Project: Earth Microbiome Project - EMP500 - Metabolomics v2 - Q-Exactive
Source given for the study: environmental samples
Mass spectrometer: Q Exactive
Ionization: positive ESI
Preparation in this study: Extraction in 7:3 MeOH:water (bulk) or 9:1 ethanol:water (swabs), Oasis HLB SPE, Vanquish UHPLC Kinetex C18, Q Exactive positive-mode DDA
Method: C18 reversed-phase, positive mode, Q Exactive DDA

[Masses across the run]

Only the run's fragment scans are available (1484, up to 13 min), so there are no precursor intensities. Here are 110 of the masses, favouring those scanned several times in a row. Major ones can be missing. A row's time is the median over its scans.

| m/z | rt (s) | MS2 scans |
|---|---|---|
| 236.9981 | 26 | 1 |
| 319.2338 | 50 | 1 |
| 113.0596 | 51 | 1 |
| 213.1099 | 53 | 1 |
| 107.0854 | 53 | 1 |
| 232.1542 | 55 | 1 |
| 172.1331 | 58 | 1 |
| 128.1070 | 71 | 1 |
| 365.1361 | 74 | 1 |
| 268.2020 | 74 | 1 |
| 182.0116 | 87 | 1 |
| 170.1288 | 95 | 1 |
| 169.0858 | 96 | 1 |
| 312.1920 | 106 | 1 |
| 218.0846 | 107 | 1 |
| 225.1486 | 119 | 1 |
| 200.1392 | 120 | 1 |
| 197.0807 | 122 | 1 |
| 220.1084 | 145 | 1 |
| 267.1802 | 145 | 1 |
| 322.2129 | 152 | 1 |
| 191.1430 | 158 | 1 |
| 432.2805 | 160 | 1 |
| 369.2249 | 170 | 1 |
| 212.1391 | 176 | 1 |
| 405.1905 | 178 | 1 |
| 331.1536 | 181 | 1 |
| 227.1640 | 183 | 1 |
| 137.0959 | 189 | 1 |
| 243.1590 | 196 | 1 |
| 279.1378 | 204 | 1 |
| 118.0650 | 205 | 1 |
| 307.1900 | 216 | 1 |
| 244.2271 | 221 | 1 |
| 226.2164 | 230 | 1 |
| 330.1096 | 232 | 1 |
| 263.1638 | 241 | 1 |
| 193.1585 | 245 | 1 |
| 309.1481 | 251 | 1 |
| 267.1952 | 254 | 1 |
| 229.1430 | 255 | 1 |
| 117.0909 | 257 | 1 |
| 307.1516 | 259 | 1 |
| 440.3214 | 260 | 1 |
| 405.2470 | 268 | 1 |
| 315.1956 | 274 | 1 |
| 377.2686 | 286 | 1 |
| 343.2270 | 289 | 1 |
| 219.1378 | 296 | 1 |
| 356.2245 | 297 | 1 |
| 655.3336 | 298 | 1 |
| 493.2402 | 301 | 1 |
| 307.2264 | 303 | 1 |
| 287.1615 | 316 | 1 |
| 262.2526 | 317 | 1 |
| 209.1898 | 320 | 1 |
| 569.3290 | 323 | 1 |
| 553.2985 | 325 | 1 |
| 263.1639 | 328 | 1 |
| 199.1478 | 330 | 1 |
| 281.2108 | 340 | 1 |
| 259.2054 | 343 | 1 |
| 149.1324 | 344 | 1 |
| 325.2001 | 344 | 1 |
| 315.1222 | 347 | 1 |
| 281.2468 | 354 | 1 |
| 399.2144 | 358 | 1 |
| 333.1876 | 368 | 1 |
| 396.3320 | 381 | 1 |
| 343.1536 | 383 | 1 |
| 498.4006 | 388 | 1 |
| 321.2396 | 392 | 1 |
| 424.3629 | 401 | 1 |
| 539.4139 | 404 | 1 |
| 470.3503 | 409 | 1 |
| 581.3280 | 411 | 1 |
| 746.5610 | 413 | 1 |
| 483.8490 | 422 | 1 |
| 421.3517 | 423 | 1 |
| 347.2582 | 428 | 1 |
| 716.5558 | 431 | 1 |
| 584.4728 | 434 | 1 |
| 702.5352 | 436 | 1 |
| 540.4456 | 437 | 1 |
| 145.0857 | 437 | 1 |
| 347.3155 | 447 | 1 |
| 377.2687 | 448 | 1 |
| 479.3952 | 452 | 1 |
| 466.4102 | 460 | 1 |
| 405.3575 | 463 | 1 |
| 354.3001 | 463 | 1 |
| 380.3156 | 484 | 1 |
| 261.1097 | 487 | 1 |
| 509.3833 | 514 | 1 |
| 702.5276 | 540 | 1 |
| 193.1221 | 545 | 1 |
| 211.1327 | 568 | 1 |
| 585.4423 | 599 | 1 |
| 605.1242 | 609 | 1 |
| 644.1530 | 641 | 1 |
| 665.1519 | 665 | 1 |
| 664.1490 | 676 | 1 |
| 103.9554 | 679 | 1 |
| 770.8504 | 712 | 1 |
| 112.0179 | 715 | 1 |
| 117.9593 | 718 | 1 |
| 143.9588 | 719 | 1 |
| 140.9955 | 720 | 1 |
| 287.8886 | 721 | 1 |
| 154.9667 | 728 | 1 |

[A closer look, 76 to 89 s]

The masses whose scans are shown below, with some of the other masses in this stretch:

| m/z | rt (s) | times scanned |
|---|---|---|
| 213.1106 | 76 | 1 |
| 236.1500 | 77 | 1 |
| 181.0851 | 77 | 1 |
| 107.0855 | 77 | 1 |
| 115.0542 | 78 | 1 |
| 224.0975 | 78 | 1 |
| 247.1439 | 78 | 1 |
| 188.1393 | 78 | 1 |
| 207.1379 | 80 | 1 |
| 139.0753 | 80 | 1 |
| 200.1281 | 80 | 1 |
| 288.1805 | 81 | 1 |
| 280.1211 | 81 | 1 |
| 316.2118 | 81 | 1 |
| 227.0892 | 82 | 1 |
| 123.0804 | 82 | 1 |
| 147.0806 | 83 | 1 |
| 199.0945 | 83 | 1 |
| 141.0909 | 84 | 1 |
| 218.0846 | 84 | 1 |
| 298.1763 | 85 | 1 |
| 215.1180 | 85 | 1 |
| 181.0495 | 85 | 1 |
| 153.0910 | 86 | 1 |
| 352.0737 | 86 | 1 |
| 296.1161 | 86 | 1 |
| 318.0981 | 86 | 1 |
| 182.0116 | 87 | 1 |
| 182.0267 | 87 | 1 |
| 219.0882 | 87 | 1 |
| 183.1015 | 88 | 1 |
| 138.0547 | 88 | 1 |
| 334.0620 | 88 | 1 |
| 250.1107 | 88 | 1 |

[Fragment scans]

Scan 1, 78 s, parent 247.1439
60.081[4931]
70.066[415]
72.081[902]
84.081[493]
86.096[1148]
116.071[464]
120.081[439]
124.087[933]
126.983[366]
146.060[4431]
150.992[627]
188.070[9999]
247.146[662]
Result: Composition C14H19N2O2+; not identified further. Confidence 1.00. Likely class: Carboxylic acids and derivatives.
Fragment ions: m/z 60.081 C3H10N+; m/z 70.066 C4H8N+; m/z 72.081 C4H10N+; m/z 84.081 C5H10N+; m/z 86.096 C5H12N+; m/z 116.071 C5H10NO2+; m/z 120.081 C8H10N+; m/z 146.060 C9H8NO+; m/z 188.070 C11H10NO2+ (C3H9N lost); m/z 247.146 precursor

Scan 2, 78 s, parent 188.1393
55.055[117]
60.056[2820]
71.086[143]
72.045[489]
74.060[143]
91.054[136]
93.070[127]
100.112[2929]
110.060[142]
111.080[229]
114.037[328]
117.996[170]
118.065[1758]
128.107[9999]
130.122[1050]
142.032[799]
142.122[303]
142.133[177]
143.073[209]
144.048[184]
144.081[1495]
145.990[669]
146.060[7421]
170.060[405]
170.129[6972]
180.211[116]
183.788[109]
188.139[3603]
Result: Ion C8H18N3O2+, likely [M+H]+ of C8H17N3O2; structure open. Confidence 0.87.
Ranked candidates for C8H17N3O2 [M+H]+: 2-(diaminomethylideneamino)heptanoic acid, CCCCCC(N=C(N)N)C(=O)O (0.19); 5-(diaminomethylideneamino)-2-ethylpentanoic acid, CCC(CCCN=C(N)N)C(=O)O (0.03); none of these (0.78)
Fragment ions: m/z 72.045 C3H6NO+; m/z 100.112 C6H14N+ (C2H4N2O2 lost); m/z 128.107 C7H14NO+ (CH4N2O lost); m/z 130.122 C7H16NO+ (CH2N2O lost); m/z 170.129 C8H16N3O+ (H2O lost); m/z 188.139 precursor

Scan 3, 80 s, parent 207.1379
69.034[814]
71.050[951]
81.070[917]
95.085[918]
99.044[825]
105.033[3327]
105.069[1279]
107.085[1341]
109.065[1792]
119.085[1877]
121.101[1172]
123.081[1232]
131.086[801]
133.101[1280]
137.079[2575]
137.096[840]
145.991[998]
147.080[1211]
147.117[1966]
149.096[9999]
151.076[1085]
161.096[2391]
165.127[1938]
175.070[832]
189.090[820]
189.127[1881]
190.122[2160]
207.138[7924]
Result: Composition C13H19O2+; not identified further. Confidence 1.00.
Fragment ions: m/z 69.034 C4H5O+; m/z 71.050 C4H7O+; m/z 81.070 C6H9+; m/z 95.085 C7H11+; m/z 99.044 C5H7O2+; m/z 105.033 C7H5O+; m/z 105.069 C8H9+; m/z 107.085 C8H11+; m/z 109.065 C7H9O+ (C6H10O lost); m/z 119.085 C9H11+ (C4H8O2 lost); m/z 121.101 C9H13+ (C4H6O2 lost); m/z 123.081 C8H11O+ (C5H8O lost); m/z 131.086 C10H11+ (C3H8O2 lost); m/z 133.101 C10H13+ (C3H6O2 lost); m/z 137.096 C9H13O+ (C4H6O lost); m/z 147.080 C10H11O+ (C3H8O lost); m/z 147.117 C11H15+ (C2H4O2 lost); m/z 149.096 C10H13O+ (C3H6O lost); m/z 151.076 C9H11O2+ (C4H8 lost); m/z 161.096 C11H13O+ (C2H6O lost); m/z 165.127 C11H17O+ (C2H2O lost); m/z 189.127 C13H17O+ (H2O lost); m/z 207.138 precursor

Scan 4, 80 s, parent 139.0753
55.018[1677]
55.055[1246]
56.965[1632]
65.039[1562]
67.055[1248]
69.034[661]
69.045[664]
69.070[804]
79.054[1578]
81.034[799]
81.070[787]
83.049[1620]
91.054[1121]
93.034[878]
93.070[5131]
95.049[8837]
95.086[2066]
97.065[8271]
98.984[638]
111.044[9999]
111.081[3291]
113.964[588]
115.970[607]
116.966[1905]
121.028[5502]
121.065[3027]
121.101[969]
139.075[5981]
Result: Composition C8H11O2+; not identified further. Confidence 1.00.
Fragment ions: m/z 55.018 C3H3O+ (C5H8O lost); m/z 55.055 C4H7+ (C4H4O2 lost); m/z 65.039 C5H5+ (C3H6O2 lost); m/z 67.055 C5H7+ (C3H4O2 lost); m/z 69.034 C4H5O+ (C4H6O lost); m/z 69.070 C5H9+ (C3H2O2 lost); m/z 79.054 C6H7+ (C2H4O2 lost); m/z 81.034 C5H5O+ (C3H6O lost); m/z 81.070 C6H9+ (C2H2O2 lost); m/z 83.049 C5H7O+ (C3H4O lost); m/z 91.054 C7H7+ (CH4O2 lost); m/z 93.034 C6H5O+ (C2H6O lost); m/z 93.070 C7H9+ (CH2O2 lost); m/z 95.049 C6H7O+ (C2H4O lost); m/z 95.086 C7H11+ (CO2 lost); m/z 97.065 C6H9O+ (C2H2O lost); m/z 111.044 C6H7O2+ (C2H4 lost); m/z 111.081 C7H11O+ (CO lost); m/z 121.065 C8H9O+ (H2O lost); m/z 139.075 precursor

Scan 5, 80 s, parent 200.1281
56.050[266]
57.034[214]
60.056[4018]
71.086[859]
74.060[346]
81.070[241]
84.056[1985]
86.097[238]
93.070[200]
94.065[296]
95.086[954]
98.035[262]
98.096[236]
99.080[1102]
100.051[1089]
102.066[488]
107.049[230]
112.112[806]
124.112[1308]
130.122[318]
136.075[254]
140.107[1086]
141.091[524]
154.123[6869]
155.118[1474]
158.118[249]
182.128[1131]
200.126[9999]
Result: Losses from the precursor: CH2O2 to 154.123, C2H4O2 to 140.107, C5H7NO3 to 71.086. Small ions: 155.118 C8H15N2O+, 154.123 C9H16NO+, 141.091 C8H13O2+, 140.107 C8H14NO+, 124.112 C8H14N+, 112.112 C7H14N+, 99.080 C6H11O+, 95.086 C7H11+, 74.060 C3H8NO+, 71.086 C5H11+. No confident formula. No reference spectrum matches.

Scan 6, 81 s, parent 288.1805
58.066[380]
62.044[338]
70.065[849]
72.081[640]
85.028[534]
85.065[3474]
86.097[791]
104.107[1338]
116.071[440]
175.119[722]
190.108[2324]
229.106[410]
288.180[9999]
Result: Ion C14H26NO5+, likely [M+H]+ of C14H25NO5; structure open. Confidence 0.82.
Fragment ions: m/z 58.066 C3H8N+; m/z 70.065 C4H8N+; m/z 72.081 C4H10N+; m/z 85.028 C4H5O2+; m/z 85.065 C5H9O+; m/z 86.097 C5H12N+; m/z 104.107 C5H14NO+; m/z 116.071 C5H10NO2+; m/z 190.108 C8H16NO4+ (C6H10O lost); m/z 288.180 precursor

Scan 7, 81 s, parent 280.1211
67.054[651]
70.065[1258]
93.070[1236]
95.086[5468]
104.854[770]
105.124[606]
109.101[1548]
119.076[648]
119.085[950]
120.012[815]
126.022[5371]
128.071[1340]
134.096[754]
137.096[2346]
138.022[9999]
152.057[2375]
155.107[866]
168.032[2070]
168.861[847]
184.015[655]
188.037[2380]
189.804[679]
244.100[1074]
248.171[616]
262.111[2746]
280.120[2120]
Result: Ion C11H22NO5S+, likely [M+H]+ of C11H21NO5S; structure open. Confidence 0.76.
Fragment ions: m/z 67.054 C5H7+; m/z 70.065 C4H8N+; m/z 93.070 C7H9+; m/z 95.086 C7H11+; m/z 109.101 C8H13+; m/z 119.085 C9H11+; m/z 120.012 C3H6NO2S+; m/z 126.022 C2H8NO3S+; m/z 128.071 C6H10NO2+; m/z 134.096 C9H12N+; m/z 137.096 C9H13O+; m/z 138.022 C3H8NO3S+; m/z 155.107 C9H15O2+; m/z 168.032 C4H10NO4S+; m/z 244.100 C11H18NO3S+ (2 H2O lost); m/z 262.111 C11H20NO4S+ (H2O lost); m/z 280.120 precursor

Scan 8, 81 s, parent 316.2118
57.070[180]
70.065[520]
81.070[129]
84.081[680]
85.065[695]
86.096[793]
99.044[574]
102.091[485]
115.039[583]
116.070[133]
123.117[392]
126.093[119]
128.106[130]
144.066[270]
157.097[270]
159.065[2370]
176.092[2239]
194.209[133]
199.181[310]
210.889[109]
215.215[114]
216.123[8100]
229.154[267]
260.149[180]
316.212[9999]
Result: Tentatively COC(=O)CCC(=O)OCCN1C(C)(C)CC(O)CC1(C)C (C16H29NO5, [M+H]+). Confidence 0.65.
Ranked candidates for C16H29NO5 [M+H]+: COC(=O)CCC(=O)OCCN1C(C)(C)CC(O)CC1(C)C (0.65); C=C(CC(=O)OC)OOCCN1C(C)(C)CC(O)CC1(C)C (0.06); COC(=O)CCC(=O)OCCN1C(C)(C)CCC(O)C1(C)C (0.03); none of these (0.26)
Fragment ions: m/z 70.065 C4H8N+; m/z 84.081 C5H10N+; m/z 85.065 C5H9O+; m/z 86.096 C5H12N+; m/z 99.044 C5H7O2+; m/z 102.091 C5H12NO+; m/z 115.039 C5H7O3+; m/z 123.117 C9H15+; m/z 159.065 C7H11O4+; m/z 176.092 C7H14NO4+; m/z 216.123 C10H18NO4+; m/z 316.212 precursor

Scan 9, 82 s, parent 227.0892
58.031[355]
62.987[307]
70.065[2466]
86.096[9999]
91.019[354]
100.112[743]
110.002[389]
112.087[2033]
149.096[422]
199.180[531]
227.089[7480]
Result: Small ions: 112.087 C5H10N3+, 70.065 C4H8N+. Commonly read as 70.065 (proline immonium), though other structures fit. No confident formula. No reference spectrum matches.

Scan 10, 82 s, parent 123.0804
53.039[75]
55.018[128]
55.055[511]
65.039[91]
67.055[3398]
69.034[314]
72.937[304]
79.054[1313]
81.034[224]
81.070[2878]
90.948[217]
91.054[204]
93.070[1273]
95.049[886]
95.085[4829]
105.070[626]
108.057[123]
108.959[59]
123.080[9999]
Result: Composition C8H11O+; not identified further. Confidence 1.00.
Fragment ions: m/z 55.055 C4H7+ (C4H4O lost); m/z 67.055 C5H7+ (C3H4O lost); m/z 69.034 C4H5O+ (C4H6 lost); m/z 79.054 C6H7+ (C2H4O lost); m/z 81.034 C5H5O+ (C3H6 lost); m/z 81.070 C6H9+ (C2H2O lost); m/z 91.054 C7H7+ (CH4O lost); m/z 93.070 C7H9+ (CH2O lost); m/z 95.049 C6H7O+ (C2H4 lost); m/z 95.085 C7H11+ (CO lost); m/z 105.070 C8H9+ (H2O lost); m/z 123.080 precursor

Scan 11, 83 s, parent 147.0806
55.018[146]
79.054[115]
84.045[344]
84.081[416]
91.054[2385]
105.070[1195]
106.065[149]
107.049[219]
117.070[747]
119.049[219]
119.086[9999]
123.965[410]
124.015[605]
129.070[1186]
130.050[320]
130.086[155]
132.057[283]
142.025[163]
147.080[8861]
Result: Composition C10H11O+; not identified further. Confidence 1.00.
Fragment ions: m/z 91.054 C7H7+ (C3H4O lost); m/z 105.070 C8H9+ (C2H2O lost); m/z 117.070 C9H9+ (CH2O lost); m/z 119.086 C9H11+ (CO lost); m/z 129.070 C10H9+ (H2O lost); m/z 147.080 precursor

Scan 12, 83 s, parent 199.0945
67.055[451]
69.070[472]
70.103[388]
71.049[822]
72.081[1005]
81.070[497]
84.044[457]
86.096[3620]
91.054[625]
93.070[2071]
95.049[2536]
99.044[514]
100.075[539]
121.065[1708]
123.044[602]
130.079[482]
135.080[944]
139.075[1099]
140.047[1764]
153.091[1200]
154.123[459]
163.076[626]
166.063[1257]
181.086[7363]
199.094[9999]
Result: Small ions: 135.080 C9H11O+, 123.044 C7H7O2+, 95.049 C6H7O+, 71.049 C4H7O+, 69.070 C5H9+. No confident formula. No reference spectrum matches.

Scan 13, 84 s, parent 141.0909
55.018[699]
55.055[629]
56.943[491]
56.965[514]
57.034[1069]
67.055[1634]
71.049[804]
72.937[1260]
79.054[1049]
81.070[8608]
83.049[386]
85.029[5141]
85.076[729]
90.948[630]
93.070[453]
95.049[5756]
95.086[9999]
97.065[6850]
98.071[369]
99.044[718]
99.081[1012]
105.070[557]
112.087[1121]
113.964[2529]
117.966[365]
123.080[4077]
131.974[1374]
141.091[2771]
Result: Ion C8H13O2+, likely [M+H]+ of C8H12O2; structure open. Confidence 0.74.
Fragment ions: m/z 55.018 C3H3O+ (C5H10O lost); m/z 55.055 C4H7+ (C4H6O2 lost); m/z 57.034 C3H5O+ (C5H8O lost); m/z 67.055 C5H7+ (C3H6O2 lost); m/z 71.049 C4H7O+ (C4H6O lost); m/z 79.054 C6H7+ (C2H6O2 lost); m/z 81.070 C6H9+ (C2H4O2 lost); m/z 85.029 C4H5O2+ (C4H8 lost); m/z 93.070 C7H9+ (CH4O2 lost); m/z 95.049 C6H7O+ (C2H6O lost); m/z 95.086 C7H11+ (CH2O2 lost); m/z 97.065 C6H9O+ (C2H4O lost); m/z 99.044 C5H7O2+ (C3H6 lost); m/z 99.081 C6H11O+ (C2H2O lost); m/z 105.070 C8H9+ (2 H2O lost); m/z 123.080 C8H11O+ (H2O lost); m/z 141.091 precursor

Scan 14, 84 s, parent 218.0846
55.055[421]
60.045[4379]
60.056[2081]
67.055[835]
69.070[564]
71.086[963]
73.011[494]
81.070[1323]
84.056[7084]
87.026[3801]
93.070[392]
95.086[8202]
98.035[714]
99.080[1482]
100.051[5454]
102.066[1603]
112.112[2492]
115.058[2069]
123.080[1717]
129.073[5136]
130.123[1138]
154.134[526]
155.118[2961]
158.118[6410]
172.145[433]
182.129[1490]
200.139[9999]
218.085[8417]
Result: Tentative composition C9H16NO3S+. This spectrum alone may not be enough to confirm it. Confidence 0.83.
Fragment ions: m/z 55.055 C4H7+; m/z 60.045 C2H6NO+; m/z 67.055 C5H7+; m/z 69.070 C5H9+; m/z 71.086 C5H11+; m/z 73.011 C3H5S+; m/z 81.070 C6H9+; m/z 87.026 C4H7S+; m/z 95.086 C7H11+; m/z 99.080 C6H11O+; m/z 112.112 C7H14N+; m/z 115.058 C6H11S+; m/z 123.080 C8H11O+ (CH5NO2S lost); m/z 129.073 C7H13S+ (C2H3NO3 lost); m/z 130.123 C7H16NO+ (C2O2S lost); m/z 158.118 C8H16NO2+ (COS lost); m/z 218.085 precursor

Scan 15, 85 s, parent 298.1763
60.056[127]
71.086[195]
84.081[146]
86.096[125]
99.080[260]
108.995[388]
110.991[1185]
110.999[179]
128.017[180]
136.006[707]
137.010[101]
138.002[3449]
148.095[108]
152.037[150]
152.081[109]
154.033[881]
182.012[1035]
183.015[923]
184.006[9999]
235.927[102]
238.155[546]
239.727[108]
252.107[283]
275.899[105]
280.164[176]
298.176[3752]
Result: Tentative composition C14H24N3O4+. This ion alone may not settle the call. Much of the strong signal is not assigned to this ion.

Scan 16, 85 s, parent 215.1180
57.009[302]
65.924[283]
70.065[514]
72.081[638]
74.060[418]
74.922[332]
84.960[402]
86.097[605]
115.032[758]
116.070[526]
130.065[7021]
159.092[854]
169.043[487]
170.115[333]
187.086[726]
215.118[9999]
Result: Ion C13H15N2O+, likely [M+H]+ of C13H14N2O; structure open. Confidence 0.87.
Fragment ions: m/z 70.065 C4H8N+; m/z 72.081 C4H10N+; m/z 74.060 C3H8NO+; m/z 130.065 C9H8N+ (C4H7NO lost); m/z 159.092 C10H11N2+ (C3H4O lost); m/z 187.086 C11H11N2O+ (C2H4 lost); m/z 215.118 precursor

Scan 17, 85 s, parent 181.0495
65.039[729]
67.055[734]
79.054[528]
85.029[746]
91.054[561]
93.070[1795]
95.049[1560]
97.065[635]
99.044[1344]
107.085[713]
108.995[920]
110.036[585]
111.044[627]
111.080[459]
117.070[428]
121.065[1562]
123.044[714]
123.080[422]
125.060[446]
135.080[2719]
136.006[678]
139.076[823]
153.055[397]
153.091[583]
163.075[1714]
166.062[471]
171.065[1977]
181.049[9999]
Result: Composition C9H9O4+; not identified further. Confidence 1.00.
Fragment ions: m/z 65.039 C5H5+; m/z 67.055 C5H7+; m/z 79.054 C6H7+; m/z 85.029 C4H5O2+ (C5H4O2 lost); m/z 91.054 C7H7+ (C2H2O4 lost); m/z 93.070 C7H9+ (C2O4 lost); m/z 95.049 C6H7O+ (C3H2O3 lost); m/z 97.065 C6H9O+ (C3O3 lost); m/z 99.044 C5H7O2+ (C4H2O2 lost); m/z 110.036 C6H6O2+•; m/z 111.044 C6H7O2+ (C3H2O2 lost); m/z 123.044 C7H7O2+ (C2H2O2 lost); m/z 125.060 C7H9O2+ (C2O2 lost); m/z 153.055 C8H9O3+ (CO lost); m/z 181.049 precursor

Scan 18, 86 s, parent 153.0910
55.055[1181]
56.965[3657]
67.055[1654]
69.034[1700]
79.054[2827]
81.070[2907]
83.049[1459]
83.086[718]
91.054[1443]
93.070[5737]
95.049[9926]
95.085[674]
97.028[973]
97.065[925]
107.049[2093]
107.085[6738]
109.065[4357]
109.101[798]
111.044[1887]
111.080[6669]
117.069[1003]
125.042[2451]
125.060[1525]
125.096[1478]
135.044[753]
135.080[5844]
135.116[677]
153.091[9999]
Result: Composition C9H13O2+; not identified further. Confidence 1.00.
Fragment ions: m/z 55.055 C4H7+ (C5H6O2 lost); m/z 67.055 C5H7+ (C4H6O2 lost); m/z 69.034 C4H5O+ (C5H8O lost); m/z 79.054 C6H7+ (C3H6O2 lost); m/z 81.070 C6H9+ (C3H4O2 lost); m/z 83.049 C5H7O+ (C4H6O lost); m/z 83.086 C6H11+ (C3H2O2 lost); m/z 91.054 C7H7+ (C2H6O2 lost); m/z 93.070 C7H9+ (C2H4O2 lost); m/z 95.049 C6H7O+ (C3H6O lost); m/z 95.085 C7H11+ (C2H2O2 lost); m/z 97.028 C5H5O2+ (C4H8 lost); m/z 97.065 C6H9O+ (C3H4O lost); m/z 107.049 C7H7O+ (C2H6O lost); m/z 107.085 C8H11+ (CH2O2 lost); m/z 109.065 C7H9O+ (C2H4O lost); m/z 109.101 C8H13+ (CO2 lost); m/z 111.044 C6H7O2+ (C3H6 lost); m/z 111.080 C7H11O+ (C2H2O lost); m/z 117.069 C9H9+ (2 H2O lost); m/z 125.060 C7H9O2+ (C2H4 lost); m/z 125.096 C8H13O+ (CO lost); m/z 135.080 C9H11O+ (H2O lost); m/z 153.091 precursor

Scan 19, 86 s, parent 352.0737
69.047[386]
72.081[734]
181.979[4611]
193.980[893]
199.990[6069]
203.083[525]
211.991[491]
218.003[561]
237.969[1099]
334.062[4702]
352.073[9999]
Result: Losses from the precursor: H2O to 334.062. Small ions: 72.081 C4H10N+. No confident formula. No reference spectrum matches.

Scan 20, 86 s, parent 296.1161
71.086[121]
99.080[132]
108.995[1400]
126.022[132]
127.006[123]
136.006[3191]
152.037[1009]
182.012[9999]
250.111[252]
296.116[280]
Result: Ion C11H22NO6S+, likely [M+H]+ of C11H21NO6S; structure open. Confidence 0.89. Likely class: Carboxylic acids and derivatives.
Ranked candidates for C11H21NO6S [M+H]+: CCCCCC(=O)CC(NCCS(=O)(=O)O)C(=O)O (in silico) (0.19); none of these (0.81)
Fragment ions: m/z 108.995 C2H5O3S+; m/z 136.006 C3H6NO3S+; m/z 152.037 C4H10NO3S+; m/z 182.012 C4H8NO5S+; m/z 296.116 precursor

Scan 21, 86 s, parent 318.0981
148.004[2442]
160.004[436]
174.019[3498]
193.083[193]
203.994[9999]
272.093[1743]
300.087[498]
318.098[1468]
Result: Elutes with scan 20, and together they fit one molecule, C11H21NO6S, as [M+H]+ there and [M+Na]+ here. That would make the ion C11H21NNaO6S+.
Fragment ions: m/z 160.004 C3H7NNaO3S+; m/z 174.019 C4H9NNaO3S+; m/z 203.994 C4H7NNaO5S+; m/z 272.093 C10H19NNaO4S+ (CH2O2 lost); m/z 300.087 C11H19NNaO5S+ (H2O lost); m/z 318.098 precursor

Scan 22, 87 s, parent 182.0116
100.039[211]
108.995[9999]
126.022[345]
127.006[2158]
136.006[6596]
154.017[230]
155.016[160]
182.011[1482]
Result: Composition C4H8NO5S+; not identified further. Confidence 0.94.
Fragment ions: m/z 108.995 C2H5O3S+ (C2H3NO2 lost); m/z 127.006 C2H7O4S+ (C2HNO lost); m/z 136.006 C3H6NO3S+ (CH2O2 lost); m/z 182.011 precursor

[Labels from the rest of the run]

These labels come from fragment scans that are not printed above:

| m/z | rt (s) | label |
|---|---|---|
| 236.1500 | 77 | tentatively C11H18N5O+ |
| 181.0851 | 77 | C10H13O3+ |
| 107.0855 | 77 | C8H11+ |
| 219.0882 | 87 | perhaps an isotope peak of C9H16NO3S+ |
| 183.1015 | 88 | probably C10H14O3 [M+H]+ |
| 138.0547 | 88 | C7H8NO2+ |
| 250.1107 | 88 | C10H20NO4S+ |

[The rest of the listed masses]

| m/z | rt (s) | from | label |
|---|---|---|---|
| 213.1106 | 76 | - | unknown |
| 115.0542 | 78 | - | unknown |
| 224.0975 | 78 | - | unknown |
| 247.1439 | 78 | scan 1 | C14H19N2O2+ |
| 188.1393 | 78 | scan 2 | probably C8H17N3O2 [M+H]+ |
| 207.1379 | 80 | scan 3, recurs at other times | C13H19O2+ (perhaps background, or a peak's tail) |
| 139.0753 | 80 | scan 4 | C8H11O2+ |
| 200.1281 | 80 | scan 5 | unknown |
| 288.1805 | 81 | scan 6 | probably C14H25NO5 [M+H]+ |
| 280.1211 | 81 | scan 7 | probably C11H21NO5S [M+H]+ |
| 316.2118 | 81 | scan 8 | tentatively COC(=O)CCC(=O)OCCN1C(C)(C)CC(O)CC1(C)C, C16H29NO5 [M+H]+, usually a lab contaminant |
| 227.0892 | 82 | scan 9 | unknown |
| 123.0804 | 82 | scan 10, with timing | probably [M+H-H2O]+ of the molecule that gives 141.0909 (C8H12O2) |
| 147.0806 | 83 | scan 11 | C10H11O+ |
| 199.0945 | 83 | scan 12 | unknown |
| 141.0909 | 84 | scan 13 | probably C8H12O2 [M+H]+ |
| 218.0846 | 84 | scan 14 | tentatively C9H16NO3S+ |
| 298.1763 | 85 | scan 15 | tentatively C14H24N3O4+ (the spectrum may be mixed) |
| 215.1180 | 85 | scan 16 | probably C13H14N2O [M+H]+ |
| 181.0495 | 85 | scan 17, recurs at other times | C9H9O4+ (perhaps background, or a peak's tail) |
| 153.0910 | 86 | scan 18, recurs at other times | C9H13O2+ (perhaps background, or a peak's tail) |
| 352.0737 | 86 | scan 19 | unknown |
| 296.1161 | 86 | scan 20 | probably C11H21NO6S [M+H]+ |
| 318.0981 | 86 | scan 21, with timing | probably [M+Na]+ of the molecule that gives 296.1161 (C11H21NO6S) |
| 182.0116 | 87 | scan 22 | C4H8NO5S+ |
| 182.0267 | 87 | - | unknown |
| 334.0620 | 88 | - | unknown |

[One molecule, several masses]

- At 84 s, 2 masses probably come from one molecule, C8H12O2: 141.0909 [M+H]+ and 123.0804 [M+H-H2O]+.
- At 86 s, 2 masses probably come from one molecule, C11H21NO6S: 296.1161 [M+H]+ and 318.0981 [M+Na]+.